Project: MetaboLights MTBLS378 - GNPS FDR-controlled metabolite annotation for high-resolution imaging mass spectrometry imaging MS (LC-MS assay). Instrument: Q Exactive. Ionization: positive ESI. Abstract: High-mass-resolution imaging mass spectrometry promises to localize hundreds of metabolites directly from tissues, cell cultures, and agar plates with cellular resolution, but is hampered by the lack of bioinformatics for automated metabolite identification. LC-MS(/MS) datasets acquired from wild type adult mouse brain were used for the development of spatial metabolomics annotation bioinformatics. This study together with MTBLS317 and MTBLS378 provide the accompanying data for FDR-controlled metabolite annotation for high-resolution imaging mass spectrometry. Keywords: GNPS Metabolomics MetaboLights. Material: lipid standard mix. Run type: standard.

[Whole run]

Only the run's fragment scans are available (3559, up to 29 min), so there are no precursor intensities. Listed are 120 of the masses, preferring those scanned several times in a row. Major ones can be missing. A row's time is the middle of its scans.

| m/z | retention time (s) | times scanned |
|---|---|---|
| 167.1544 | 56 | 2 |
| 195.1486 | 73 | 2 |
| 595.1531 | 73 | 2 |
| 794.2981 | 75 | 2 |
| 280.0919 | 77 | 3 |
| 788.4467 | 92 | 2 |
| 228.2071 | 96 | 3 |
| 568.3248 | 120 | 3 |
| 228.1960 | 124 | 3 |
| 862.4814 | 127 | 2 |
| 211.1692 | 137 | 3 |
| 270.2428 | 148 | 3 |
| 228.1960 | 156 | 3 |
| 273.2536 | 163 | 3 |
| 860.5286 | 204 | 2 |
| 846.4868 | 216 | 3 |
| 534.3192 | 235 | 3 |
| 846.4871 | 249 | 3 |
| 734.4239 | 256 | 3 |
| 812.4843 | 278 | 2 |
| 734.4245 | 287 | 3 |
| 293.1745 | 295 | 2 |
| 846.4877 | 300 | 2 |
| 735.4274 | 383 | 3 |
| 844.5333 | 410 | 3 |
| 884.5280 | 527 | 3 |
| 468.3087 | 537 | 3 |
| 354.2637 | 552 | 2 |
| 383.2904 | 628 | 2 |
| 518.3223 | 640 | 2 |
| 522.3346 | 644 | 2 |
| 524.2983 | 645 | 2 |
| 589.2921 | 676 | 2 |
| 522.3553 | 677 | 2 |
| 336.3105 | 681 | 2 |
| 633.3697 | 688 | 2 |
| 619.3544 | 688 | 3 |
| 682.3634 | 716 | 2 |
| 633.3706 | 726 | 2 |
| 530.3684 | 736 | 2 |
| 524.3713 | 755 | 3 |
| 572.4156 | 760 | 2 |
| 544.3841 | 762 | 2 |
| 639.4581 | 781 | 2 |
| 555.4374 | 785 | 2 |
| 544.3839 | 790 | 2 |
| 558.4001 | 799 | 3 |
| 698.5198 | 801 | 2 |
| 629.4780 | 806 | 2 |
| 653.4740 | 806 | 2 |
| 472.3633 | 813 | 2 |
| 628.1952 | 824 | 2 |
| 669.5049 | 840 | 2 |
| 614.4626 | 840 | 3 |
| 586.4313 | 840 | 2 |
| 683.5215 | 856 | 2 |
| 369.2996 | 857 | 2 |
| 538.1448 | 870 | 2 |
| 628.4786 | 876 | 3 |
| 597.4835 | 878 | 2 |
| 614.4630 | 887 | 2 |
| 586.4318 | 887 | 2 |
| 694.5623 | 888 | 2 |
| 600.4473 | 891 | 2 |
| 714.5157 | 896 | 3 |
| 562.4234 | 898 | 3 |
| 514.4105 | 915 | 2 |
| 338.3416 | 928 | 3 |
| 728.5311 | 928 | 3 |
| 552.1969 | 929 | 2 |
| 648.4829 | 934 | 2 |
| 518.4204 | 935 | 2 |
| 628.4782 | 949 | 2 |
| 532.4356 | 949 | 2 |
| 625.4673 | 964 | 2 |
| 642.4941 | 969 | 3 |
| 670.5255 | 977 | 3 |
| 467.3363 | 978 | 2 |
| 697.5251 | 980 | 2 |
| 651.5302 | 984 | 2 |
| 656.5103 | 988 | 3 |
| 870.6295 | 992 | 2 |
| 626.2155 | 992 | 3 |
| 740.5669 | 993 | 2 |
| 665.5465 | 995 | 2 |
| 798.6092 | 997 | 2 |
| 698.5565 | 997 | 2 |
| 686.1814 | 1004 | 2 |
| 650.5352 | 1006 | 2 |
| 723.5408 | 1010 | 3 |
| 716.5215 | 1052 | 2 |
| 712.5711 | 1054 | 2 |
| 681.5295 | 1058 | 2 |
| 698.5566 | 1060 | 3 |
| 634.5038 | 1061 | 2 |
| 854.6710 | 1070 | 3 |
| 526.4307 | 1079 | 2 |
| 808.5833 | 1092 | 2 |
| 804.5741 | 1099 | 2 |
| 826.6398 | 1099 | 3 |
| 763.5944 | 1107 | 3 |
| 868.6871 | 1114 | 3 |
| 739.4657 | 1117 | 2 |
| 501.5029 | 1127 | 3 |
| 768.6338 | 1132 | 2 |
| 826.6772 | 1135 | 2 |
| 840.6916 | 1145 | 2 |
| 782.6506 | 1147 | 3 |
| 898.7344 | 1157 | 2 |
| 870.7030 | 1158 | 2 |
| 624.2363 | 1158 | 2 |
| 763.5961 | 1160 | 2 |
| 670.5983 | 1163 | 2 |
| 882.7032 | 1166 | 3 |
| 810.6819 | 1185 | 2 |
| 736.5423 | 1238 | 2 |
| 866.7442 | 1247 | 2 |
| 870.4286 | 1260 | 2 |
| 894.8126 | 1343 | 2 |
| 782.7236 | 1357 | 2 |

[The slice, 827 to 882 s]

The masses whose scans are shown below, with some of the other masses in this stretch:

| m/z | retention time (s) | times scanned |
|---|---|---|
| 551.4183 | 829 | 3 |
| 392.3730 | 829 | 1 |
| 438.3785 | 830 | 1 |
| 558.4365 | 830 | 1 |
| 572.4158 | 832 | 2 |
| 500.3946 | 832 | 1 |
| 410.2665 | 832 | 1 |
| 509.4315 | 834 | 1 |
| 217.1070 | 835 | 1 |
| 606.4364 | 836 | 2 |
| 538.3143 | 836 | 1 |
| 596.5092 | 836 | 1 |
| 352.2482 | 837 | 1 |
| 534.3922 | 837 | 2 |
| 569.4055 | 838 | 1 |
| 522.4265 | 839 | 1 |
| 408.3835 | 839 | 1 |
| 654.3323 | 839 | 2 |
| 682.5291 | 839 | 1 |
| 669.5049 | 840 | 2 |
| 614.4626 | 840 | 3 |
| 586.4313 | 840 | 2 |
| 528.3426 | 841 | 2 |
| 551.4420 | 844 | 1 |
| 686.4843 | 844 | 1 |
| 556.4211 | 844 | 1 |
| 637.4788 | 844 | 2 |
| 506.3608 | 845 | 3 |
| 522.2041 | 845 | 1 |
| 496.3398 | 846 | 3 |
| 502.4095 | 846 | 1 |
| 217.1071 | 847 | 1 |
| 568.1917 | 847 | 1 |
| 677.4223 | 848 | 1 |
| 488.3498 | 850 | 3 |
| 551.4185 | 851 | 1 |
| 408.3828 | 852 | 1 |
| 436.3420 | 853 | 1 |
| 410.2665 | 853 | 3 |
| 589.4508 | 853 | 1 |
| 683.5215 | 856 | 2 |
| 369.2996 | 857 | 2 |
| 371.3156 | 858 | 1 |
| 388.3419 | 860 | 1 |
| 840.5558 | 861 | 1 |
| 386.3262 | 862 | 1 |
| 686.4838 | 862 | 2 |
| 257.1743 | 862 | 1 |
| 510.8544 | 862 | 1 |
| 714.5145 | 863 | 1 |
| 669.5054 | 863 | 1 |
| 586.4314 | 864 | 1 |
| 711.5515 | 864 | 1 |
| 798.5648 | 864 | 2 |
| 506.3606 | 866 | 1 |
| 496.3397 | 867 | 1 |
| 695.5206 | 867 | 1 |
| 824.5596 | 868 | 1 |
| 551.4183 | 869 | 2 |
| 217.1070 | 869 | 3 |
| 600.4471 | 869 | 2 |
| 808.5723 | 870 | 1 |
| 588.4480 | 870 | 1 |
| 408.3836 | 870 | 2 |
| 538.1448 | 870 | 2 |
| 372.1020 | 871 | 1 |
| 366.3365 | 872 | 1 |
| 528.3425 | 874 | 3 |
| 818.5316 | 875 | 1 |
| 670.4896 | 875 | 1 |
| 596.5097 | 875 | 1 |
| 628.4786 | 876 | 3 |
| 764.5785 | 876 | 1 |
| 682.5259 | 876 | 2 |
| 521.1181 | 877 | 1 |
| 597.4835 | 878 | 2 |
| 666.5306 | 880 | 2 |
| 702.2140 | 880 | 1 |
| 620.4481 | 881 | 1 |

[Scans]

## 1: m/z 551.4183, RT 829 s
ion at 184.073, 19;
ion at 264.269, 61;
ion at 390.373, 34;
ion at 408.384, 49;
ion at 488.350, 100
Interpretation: Tentative composition C28H60N2O6P+.
Peak formulas, by exact mass: m/z 488.350 C26H51NO5P+; m/z 408.384 C26H50NO2+; m/z 390.373 C26H48NO+; m/z 264.269 C18H34N+
Ranked candidates for C28H56NO6P [M+NH4]+: CCCCCCCCCCCCCC=CC(O)C(COP(=O)(O)OCC)NC(=O)CCCCCCC (in silico) 0.09; something else 0.91

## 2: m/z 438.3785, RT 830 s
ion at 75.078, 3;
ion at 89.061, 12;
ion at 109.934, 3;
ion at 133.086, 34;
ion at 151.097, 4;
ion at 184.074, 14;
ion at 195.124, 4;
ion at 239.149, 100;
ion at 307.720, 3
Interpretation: Likely formula C23H48O6 ([M+NH4]+, ion C23H52NO6+). Likely class: Organooxygen compounds.
Peak formulas, by exact mass: m/z 239.149 C10H23O6+; m/z 195.124 C8H19O5+
Ranked candidates for C23H48O6 [M+NH4]+: CCCCCCCCCCCC(C)OCCOCCOCCOCCOCCO (in silico) 0.14; 2-[2-[2-[2-(2-tridecoxyethoxy)ethoxy]ethoxy]ethoxy]ethanol, CCCCCCCCCCCCCOCCOCCOCCOCCOCCO 0.10; something else 0.76

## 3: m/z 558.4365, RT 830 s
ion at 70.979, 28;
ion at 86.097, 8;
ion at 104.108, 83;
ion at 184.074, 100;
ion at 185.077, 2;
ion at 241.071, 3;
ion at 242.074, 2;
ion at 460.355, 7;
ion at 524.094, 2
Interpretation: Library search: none. No confident formula. Low-mass fragments fit 104.108 C5H14NO+, 86.097 C5H12N+. Commonly read as 104.108 (choline), though other structures fit.

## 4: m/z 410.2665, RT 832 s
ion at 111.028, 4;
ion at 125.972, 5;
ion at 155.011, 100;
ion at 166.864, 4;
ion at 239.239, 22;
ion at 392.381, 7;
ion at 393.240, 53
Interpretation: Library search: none. Ranked ion formulas (unconfirmed): C19H41NO6P+ 0.82; C24H37NNaO3+ 0.08. If C19H41NO6P+: assigned product ions: 393.240 C19H38O6P+, 155.011 C3H8O5P+. Neutral losses: NH3 to 393.240.

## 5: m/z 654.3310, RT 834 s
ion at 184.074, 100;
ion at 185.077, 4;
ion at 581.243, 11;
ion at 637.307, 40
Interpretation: Tentative composition C33H54NO8P2+.
Peak formulas, by exact mass: m/z 637.307 C33H51O8P2+; m/z 581.243 C29H43O8P2+

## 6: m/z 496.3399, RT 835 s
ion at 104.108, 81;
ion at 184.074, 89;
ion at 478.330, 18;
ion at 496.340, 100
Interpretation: lysophosphatidylcholine; LPC 16:0; C24H50NO7P; [M+H]+.
Peak formulas, by exact mass: m/z 496.340 precursor; m/z 478.330 C24H49NO6P+; m/z 104.108 C5H14NO+

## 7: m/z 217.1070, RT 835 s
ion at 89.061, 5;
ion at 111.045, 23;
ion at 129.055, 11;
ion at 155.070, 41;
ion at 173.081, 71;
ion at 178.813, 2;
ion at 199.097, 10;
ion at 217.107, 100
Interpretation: [M+H]+ of C10H16O5; best candidate, uncertain: Lactone G (AA-DEG), O=C1CCCCC(=O)OCCOCCO1. A better scan would help confirm this.
Peak formulas, by exact mass: m/z 217.107 precursor; m/z 199.097 C10H15O4+; m/z 173.081 C8H13O4+; m/z 155.070 C8H11O3+; m/z 129.055 C6H9O3+; m/z 111.045 C6H7O2+; m/z 89.061 C4H9O2+
Ranked candidates for C10H16O5 [M+H]+: Lactone G (AA-DEG), O=C1CCCCC(=O)OCCOCCO1 0.58; something else 0.42

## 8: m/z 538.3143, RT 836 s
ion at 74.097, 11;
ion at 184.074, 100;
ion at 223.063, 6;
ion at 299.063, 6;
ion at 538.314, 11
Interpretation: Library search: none. Ranked ion formulas (unconfirmed): C25H49NO9P+ 0.18.

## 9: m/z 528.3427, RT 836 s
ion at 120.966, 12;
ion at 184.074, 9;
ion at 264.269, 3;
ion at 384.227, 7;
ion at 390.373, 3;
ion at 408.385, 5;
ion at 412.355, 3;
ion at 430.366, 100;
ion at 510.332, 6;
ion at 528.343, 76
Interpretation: [M+Na]+ of CerP 26:1;O2, C26H52NO6P.
Peak formulas, by exact mass: m/z 528.343 precursor; m/z 510.332 C26H50NNaO5P+; m/z 430.366 C26H49NNaO2+; m/z 384.227 C18H36NNaO4P+

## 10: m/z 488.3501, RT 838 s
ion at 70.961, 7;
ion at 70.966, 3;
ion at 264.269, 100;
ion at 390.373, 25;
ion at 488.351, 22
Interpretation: Probably CerP 26:1;O2, C26H52NO6P, as [M+H-H2O]+.
Peak formulas, by exact mass: m/z 488.351 precursor; m/z 390.373 C26H48NO+; m/z 264.269 C18H34N+

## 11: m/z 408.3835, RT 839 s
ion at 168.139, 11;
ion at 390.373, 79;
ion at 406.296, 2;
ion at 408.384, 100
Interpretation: Composition C26H50NO2+; not identified further.
Peak formulas, by exact mass: m/z 408.384 precursor; m/z 390.373 C26H48NO+; m/z 168.139 C10H18NO+

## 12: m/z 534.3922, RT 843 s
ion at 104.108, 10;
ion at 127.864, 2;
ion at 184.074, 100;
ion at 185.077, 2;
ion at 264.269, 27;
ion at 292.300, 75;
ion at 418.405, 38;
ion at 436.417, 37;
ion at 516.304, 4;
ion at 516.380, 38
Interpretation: Tentatively the lipid CerP 28:1;O2 (C28H56NO6P, [M+H]+).
Peak formulas, by exact mass: m/z 436.417 C28H54NO2+; m/z 292.300 C20H38N+; m/z 264.269 C18H34N+; m/z 104.108 C5H14NO+

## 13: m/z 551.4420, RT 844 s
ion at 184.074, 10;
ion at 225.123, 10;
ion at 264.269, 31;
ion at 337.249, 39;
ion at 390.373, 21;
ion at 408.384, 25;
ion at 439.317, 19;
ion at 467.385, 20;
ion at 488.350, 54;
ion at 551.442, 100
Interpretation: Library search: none. Ranked ion formulas (unconfirmed): C32H59N2O5+ 0.71. If C32H59N2O5+: peaks explained: 467.385 C27H51N2O4+, 439.317 C24H43N2O5+, 408.384 C26H50NO2+, 390.373 C26H48NO+, 337.249 C19H33N2O3+, 264.269 C18H34N+, 225.123 C11H17N2O3+.

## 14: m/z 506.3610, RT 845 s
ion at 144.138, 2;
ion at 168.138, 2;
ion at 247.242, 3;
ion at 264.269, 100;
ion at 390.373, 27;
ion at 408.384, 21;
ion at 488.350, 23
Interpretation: Probably CerP 26:1;O2, C26H52NO6P, as [M+H]+.
Peak formulas, by exact mass: m/z 488.350 C26H51NO5P+; m/z 408.384 C26H50NO2+; m/z 264.269 C18H34N+

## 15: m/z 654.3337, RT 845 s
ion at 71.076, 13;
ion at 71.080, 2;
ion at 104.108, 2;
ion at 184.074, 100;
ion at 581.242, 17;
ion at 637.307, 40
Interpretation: Tentative composition C33H54NO8P2+.
Peak formulas, by exact mass: m/z 637.307 C33H51O8P2+; m/z 581.242 C29H43O8P2+

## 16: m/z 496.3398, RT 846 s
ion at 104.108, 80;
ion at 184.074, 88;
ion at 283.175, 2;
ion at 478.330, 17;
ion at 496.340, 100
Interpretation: Lipid: LPC 16:0 (C24H50NO7P, [M+H]+).
Peak formulas, by exact mass: m/z 496.340 precursor; m/z 478.330 C24H49NO6P+; m/z 104.108 C5H14NO+

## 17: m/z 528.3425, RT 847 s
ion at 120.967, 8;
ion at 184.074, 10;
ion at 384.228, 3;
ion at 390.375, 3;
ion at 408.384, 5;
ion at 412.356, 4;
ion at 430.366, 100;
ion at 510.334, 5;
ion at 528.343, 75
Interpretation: [M+Na]+ of CerP 26:1;O2, C26H52NO6P.
Peak formulas, by exact mass: m/z 528.343 precursor; m/z 510.334 C26H50NNaO5P+; m/z 430.366 C26H49NNaO2+

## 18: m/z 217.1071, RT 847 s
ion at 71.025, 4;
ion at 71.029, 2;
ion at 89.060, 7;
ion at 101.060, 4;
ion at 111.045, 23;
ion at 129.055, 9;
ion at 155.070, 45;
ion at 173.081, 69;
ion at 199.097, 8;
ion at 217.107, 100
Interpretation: [M+H]+ of C10H16O5; best candidate, uncertain: Lactone G (AA-DEG), O=C1CCCCC(=O)OCCOCCO1. A better scan would help confirm this.
Peak formulas, by exact mass: m/z 217.107 precursor; m/z 199.097 C10H15O4+; m/z 173.081 C8H13O4+; m/z 155.070 C8H11O3+; m/z 129.055 C6H9O3+; m/z 111.045 C6H7O2+; m/z 101.060 C5H9O2+; m/z 89.060 C4H9O2+
Ranked candidates for C10H16O5 [M+H]+: Lactone G (AA-DEG), O=C1CCCCC(=O)OCCOCCO1 0.58; something else 0.42

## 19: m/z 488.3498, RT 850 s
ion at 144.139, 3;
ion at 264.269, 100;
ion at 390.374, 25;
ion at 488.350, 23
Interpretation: Probably CerP 26:1;O2, C26H52NO6P, as [M+H-H2O]+.
Peak formulas, by exact mass: m/z 488.350 precursor; m/z 390.374 C26H48NO+; m/z 264.269 C18H34N+

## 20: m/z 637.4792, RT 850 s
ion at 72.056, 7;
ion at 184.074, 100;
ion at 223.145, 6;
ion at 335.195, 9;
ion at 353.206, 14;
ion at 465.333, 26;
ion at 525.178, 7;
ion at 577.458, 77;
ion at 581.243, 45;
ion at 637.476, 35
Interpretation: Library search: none. No confident formula. Neutral losses: C2H4O2 to 577.458. Low-mass fragments fit 72.056 C2H6N3+.

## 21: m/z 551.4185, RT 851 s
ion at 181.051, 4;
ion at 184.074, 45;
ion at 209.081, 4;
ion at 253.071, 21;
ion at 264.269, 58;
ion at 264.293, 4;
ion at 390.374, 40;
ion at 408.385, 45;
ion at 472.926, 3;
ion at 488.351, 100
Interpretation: Tentative composition C28H60N2O6P+.
Peak formulas, by exact mass: m/z 488.351 C26H51NO5P+; m/z 408.385 C26H50NO2+; m/z 390.374 C26H48NO+; m/z 264.269 C18H34N+
Ranked candidates for C28H56NO6P [M+NH4]+: CCCCCCCCCCCCCC=CC(O)C(COP(=O)(O)OCC)NC(=O)CCCCCCC (in silico) 0.09; something else 0.91

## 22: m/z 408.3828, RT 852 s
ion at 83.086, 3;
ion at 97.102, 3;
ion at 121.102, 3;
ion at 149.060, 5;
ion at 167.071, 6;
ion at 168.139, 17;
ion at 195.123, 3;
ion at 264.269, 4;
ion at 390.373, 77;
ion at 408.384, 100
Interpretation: Composition C26H50NO2+; not identified further.
Peak formulas, by exact mass: m/z 408.384 precursor; m/z 390.373 C26H48NO+; m/z 264.269 C18H34N+; m/z 168.139 C10H18NO+

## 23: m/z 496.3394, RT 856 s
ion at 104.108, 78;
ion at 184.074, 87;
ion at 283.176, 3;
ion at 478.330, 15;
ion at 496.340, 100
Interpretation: [M+H]+ of LPC 16:0, C24H50NO7P (rule-based lipid annotation).
Peak formulas, by exact mass: m/z 496.340 precursor; m/z 478.330 C24H49NO6P+; m/z 104.108 C5H14NO+

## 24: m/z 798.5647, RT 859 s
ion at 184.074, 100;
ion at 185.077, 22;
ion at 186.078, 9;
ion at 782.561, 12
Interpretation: Likely formula C44H80NO9P ([M+H]+, ion C44H81NO9P+). Likely class: Glycerophospholipids. A better scan would help confirm this.

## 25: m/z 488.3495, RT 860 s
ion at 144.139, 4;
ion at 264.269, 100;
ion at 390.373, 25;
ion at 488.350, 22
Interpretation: Probably CerP 26:1;O2, C26H52NO6P, as [M+H-H2O]+.
Peak formulas, by exact mass: m/z 488.350 precursor; m/z 390.373 C26H48NO+; m/z 264.269 C18H34N+

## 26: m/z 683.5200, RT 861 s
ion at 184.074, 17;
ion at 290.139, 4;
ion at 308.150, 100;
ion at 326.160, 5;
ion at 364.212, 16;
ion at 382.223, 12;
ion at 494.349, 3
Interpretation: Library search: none. Ranked ion formulas (unconfirmed): C38H71N2O8+ 0.21.

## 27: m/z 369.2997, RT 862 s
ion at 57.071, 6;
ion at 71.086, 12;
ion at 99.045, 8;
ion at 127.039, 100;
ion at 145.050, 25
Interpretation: Likely formula C22H40O4 ([M+H]+, ion C22H41O4+). Likely class: Fatty Acyls.
Peak formulas, by exact mass: m/z 145.050 C6H9O4+; m/z 127.039 C6H7O3+; m/z 99.045 C5H7O2+; m/z 71.086 C5H11+; m/z 57.071 C4H9+

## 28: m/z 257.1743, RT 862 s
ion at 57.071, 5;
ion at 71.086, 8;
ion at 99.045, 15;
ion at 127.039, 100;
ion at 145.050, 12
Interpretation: Likely formula C14H24O4 ([M+H]+, ion C14H25O4+).
Peak formulas, by exact mass: m/z 145.050 C6H9O4+; m/z 127.039 C6H7O3+; m/z 99.045 C5H7O2+; m/z 71.086 C5H11+; m/z 57.071 C4H9+

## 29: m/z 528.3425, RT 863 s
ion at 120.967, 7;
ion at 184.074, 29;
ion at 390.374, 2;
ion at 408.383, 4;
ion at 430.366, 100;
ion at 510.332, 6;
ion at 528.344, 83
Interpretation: [M+Na]+ of CerP 26:1;O2, C26H52NO6P.
Peak formulas, by exact mass: m/z 528.344 precursor; m/z 510.332 C26H50NNaO5P+; m/z 430.366 C26H49NNaO2+; m/z 408.383 C24H51NNaO2+

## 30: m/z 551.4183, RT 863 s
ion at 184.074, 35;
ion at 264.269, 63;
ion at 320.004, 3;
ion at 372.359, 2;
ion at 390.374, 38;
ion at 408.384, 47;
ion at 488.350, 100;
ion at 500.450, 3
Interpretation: Tentative composition C28H60N2O6P+.
Peak formulas, by exact mass: m/z 488.350 C26H51NO5P+; m/z 408.384 C26H50NO2+; m/z 390.374 C26H48NO+; m/z 264.269 C18H34N+
Ranked candidates for C28H56NO6P [M+NH4]+: CCCCCCCCCCCCCC=CC(O)C(COP(=O)(O)OCC)NC(=O)CCCCCCC (in silico) 0.09; something else 0.91

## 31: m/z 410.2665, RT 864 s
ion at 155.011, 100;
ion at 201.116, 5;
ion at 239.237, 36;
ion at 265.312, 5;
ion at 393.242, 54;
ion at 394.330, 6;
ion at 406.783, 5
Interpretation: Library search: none. Ranked ion formulas (unconfirmed): C19H41NO6P+ 0.76; C24H37NNaO3+ 0.10. If C19H41NO6P+: assigned ions: 393.242 C19H38O6P+, 239.237 C16H31O+, 155.011 C3H8O5P+. Neutral losses: NH3 to 393.242.

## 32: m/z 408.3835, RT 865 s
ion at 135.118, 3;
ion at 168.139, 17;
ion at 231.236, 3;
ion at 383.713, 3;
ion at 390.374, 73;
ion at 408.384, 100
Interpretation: Composition C26H50NO2+; not identified further.
Peak formulas, by exact mass: m/z 408.384 precursor; m/z 390.374 C26H48NO+; m/z 168.139 C10H18NO+; m/z 135.118 C10H15+

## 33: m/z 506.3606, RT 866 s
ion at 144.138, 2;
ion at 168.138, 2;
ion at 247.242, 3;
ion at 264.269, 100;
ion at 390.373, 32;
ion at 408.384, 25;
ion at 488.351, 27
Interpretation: Probably CerP 26:1;O2, C26H52NO6P, as [M+H]+.
Peak formulas, by exact mass: m/z 488.351 C26H51NO5P+; m/z 408.384 C26H50NO2+; m/z 264.269 C18H34N+

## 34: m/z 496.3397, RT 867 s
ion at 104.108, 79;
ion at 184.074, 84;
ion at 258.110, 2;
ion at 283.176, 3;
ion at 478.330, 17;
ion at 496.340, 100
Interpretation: Level 3: LPC 16:0 | C24H50NO7P | [M+H]+.
Peak formulas, by exact mass: m/z 496.340 precursor; m/z 478.330 C24H49NO6P+; m/z 104.108 C5H14NO+

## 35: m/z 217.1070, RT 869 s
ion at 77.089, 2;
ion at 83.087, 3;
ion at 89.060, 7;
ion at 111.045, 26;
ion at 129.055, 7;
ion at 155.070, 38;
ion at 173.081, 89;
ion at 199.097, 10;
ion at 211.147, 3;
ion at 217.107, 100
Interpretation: [M+H]+ of C10H16O5; best candidate, uncertain: Lactone G (AA-DEG), O=C1CCCCC(=O)OCCOCCO1. A better scan would help confirm this.
Peak formulas, by exact mass: m/z 217.107 precursor; m/z 199.097 C10H15O4+; m/z 173.081 C8H13O4+; m/z 155.070 C8H11O3+; m/z 129.055 C6H9O3+; m/z 111.045 C6H7O2+; m/z 89.060 C4H9O2+
Ranked candidates for C10H16O5 [M+H]+: Lactone G (AA-DEG), O=C1CCCCC(=O)OCCOCCO1 0.58; something else 0.42

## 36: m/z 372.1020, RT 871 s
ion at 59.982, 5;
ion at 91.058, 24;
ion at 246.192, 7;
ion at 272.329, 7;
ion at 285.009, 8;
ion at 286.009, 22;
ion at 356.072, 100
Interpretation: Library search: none. Ranked ion formulas (unconfirmed): C18H18N3O4S+ 0.17.

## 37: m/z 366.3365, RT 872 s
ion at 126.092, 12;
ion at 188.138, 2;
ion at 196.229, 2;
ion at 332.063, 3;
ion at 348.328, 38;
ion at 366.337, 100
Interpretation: Composition C23H44NO2+; not identified further.
Peak formulas, by exact mass: m/z 366.337 precursor; m/z 348.328 C23H42NO+; m/z 126.092 C7H12NO+

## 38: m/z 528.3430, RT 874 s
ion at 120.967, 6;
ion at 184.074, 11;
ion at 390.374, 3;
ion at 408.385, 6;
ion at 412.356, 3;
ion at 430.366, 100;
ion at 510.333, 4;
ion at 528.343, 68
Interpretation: [M+Na]+ of CerP 26:1;O2, C26H52NO6P.
Peak formulas, by exact mass: m/z 528.343 precursor; m/z 430.366 C26H49NNaO2+

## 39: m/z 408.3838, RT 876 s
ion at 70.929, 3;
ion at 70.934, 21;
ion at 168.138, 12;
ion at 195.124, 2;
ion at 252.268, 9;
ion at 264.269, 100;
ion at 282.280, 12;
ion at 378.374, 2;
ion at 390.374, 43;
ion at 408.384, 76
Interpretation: Composition C26H50NO2+; not identified further. Likely class: Sphingolipids.
Peak formulas, by exact mass: m/z 408.384 precursor; m/z 390.374 C26H48NO+; m/z 282.280 C18H36NO+; m/z 264.269 C18H34N+; m/z 252.268 C17H34N+; m/z 168.138 C10H18NO+

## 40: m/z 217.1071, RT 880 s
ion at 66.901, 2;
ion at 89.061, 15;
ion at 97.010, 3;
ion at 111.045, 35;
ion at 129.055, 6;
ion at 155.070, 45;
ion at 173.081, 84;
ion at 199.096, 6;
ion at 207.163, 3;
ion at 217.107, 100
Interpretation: [M+H]+ of C10H16O5; best candidate, uncertain: Lactone G (AA-DEG), O=C1CCCCC(=O)OCCOCCO1. A better scan would help confirm this.
Peak formulas, by exact mass: m/z 217.107 precursor; m/z 199.096 C10H15O4+; m/z 173.081 C8H13O4+; m/z 155.070 C8H11O3+; m/z 129.055 C6H9O3+; m/z 111.045 C6H7O2+; m/z 89.061 C4H9O2+
Ranked candidates for C10H16O5 [M+H]+: Lactone G (AA-DEG), O=C1CCCCC(=O)OCCOCCO1 0.58; something else 0.42

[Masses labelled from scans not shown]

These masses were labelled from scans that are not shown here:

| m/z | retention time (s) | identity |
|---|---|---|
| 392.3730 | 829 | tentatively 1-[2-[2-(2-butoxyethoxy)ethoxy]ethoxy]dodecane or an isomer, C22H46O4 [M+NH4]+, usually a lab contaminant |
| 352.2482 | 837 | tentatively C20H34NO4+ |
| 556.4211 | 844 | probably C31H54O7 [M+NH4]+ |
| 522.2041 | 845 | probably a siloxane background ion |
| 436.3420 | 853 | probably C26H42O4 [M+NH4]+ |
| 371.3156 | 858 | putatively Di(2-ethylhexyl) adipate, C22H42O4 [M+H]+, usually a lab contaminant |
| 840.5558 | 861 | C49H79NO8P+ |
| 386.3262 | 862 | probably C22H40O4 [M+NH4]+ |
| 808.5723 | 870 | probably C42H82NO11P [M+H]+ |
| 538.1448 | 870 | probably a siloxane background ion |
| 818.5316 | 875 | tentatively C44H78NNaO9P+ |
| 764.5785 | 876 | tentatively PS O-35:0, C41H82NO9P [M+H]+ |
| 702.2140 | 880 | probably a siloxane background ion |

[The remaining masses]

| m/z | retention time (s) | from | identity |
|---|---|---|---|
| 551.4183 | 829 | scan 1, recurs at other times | tentatively C28H60N2O6P+ (perhaps background, or a peak's tail) |
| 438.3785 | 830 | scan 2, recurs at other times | probably C23H48O6 [M+NH4]+ (perhaps background, or a peak's tail) |
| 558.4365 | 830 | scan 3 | not assigned |
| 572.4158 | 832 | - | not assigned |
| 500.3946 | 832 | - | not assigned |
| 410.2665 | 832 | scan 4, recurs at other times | not assigned (perhaps background, or a peak's tail) |
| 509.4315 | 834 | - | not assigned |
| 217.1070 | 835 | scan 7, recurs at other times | tentatively Lactone G (AA-DEG), C10H16O5 [M+H]+, usually a lab contaminant (perhaps background, or a peak's tail) |
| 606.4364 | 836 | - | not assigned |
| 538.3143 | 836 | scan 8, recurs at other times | not assigned (perhaps background, or a peak's tail) |
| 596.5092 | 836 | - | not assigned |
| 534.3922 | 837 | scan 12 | tentatively CerP 28:1;O2, C28H56NO6P [M+H]+ |
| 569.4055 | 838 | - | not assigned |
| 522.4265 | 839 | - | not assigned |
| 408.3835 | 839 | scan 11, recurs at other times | C26H50NO2+ (perhaps background, or a peak's tail) |
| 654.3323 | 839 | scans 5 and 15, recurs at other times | tentatively C33H54NO8P2+ (perhaps background, or a peak's tail) |
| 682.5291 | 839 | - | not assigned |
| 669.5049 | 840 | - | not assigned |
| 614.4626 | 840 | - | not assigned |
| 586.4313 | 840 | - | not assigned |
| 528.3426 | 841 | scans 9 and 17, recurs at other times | CerP 26:1;O2, C26H52NO6P [M+Na]+ (perhaps background, or a peak's tail) |
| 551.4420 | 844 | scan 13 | not assigned |
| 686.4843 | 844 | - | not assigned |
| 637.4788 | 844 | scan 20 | not assigned |
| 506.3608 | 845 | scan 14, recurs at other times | likely CerP 26:1;O2, C26H52NO6P [M+H]+, often an added standard (perhaps background, or a peak's tail) |
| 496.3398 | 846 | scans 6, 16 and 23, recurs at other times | LPC 16:0, C24H50NO7P [M+H]+ (perhaps background, or a peak's tail) |
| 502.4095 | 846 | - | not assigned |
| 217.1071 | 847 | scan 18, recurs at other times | tentatively Lactone G (AA-DEG), C10H16O5 [M+H]+, usually a lab contaminant (perhaps background, or a peak's tail) |
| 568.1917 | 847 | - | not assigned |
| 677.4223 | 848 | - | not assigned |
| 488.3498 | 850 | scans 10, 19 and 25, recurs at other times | likely CerP 26:1;O2, C26H52NO6P [M+H-H2O]+, often an added standard (perhaps background, or a peak's tail) |
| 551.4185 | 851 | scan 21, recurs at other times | tentatively C28H60N2O6P+ (perhaps background, or a peak's tail) |
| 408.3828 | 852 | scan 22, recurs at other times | C26H50NO2+ (perhaps background, or a peak's tail) |
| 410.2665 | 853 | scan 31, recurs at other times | not assigned (perhaps background, or a peak's tail) |
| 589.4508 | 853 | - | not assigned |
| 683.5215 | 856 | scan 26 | not assigned |
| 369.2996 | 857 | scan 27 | probably C22H40O4 [M+H]+ |
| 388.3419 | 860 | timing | probably [M+NH4]+ of the molecule that gives 371.3156 (putatively Di(2-ethylhexyl) adipate), usually a lab contaminant |
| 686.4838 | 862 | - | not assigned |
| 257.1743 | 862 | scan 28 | probably C14H24O4 [M+H]+ |
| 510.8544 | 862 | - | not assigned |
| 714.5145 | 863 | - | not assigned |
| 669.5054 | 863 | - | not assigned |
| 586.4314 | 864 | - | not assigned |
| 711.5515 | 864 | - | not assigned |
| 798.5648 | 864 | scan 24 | probably C44H80NO9P [M+H]+ |
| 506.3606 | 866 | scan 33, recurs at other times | likely CerP 26:1;O2, C26H52NO6P [M+H]+, often an added standard (perhaps background, or a peak's tail) |
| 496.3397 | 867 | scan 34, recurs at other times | LPC 16:0, C24H50NO7P [M+H]+ (perhaps background, or a peak's tail) |
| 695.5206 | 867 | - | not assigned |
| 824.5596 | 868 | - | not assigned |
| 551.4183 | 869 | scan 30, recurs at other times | tentatively C28H60N2O6P+ (perhaps background, or a peak's tail) |
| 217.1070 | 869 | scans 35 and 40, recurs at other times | tentatively Lactone G (AA-DEG), C10H16O5 [M+H]+, usually a lab contaminant (perhaps background, or a peak's tail) |
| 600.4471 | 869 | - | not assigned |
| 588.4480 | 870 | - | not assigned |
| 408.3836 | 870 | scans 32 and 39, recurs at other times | C26H50NO2+ (perhaps background, or a peak's tail) |
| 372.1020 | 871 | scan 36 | not assigned |
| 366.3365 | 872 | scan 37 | C23H44NO2+ |
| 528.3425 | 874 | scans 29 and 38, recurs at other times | CerP 26:1;O2, C26H52NO6P [M+Na]+ (perhaps background, or a peak's tail) |
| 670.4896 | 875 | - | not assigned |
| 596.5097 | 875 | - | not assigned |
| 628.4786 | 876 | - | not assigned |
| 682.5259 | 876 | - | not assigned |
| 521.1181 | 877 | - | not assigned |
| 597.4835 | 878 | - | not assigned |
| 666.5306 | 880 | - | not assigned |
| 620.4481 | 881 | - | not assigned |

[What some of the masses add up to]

- At 858 s, 2 masses probably come from one molecule, putatively Di(2-ethylhexyl) adipate (C22H42O4), usually a lab contaminant: 371.3156 [M+H]+ and 388.3419 [M+NH4]+.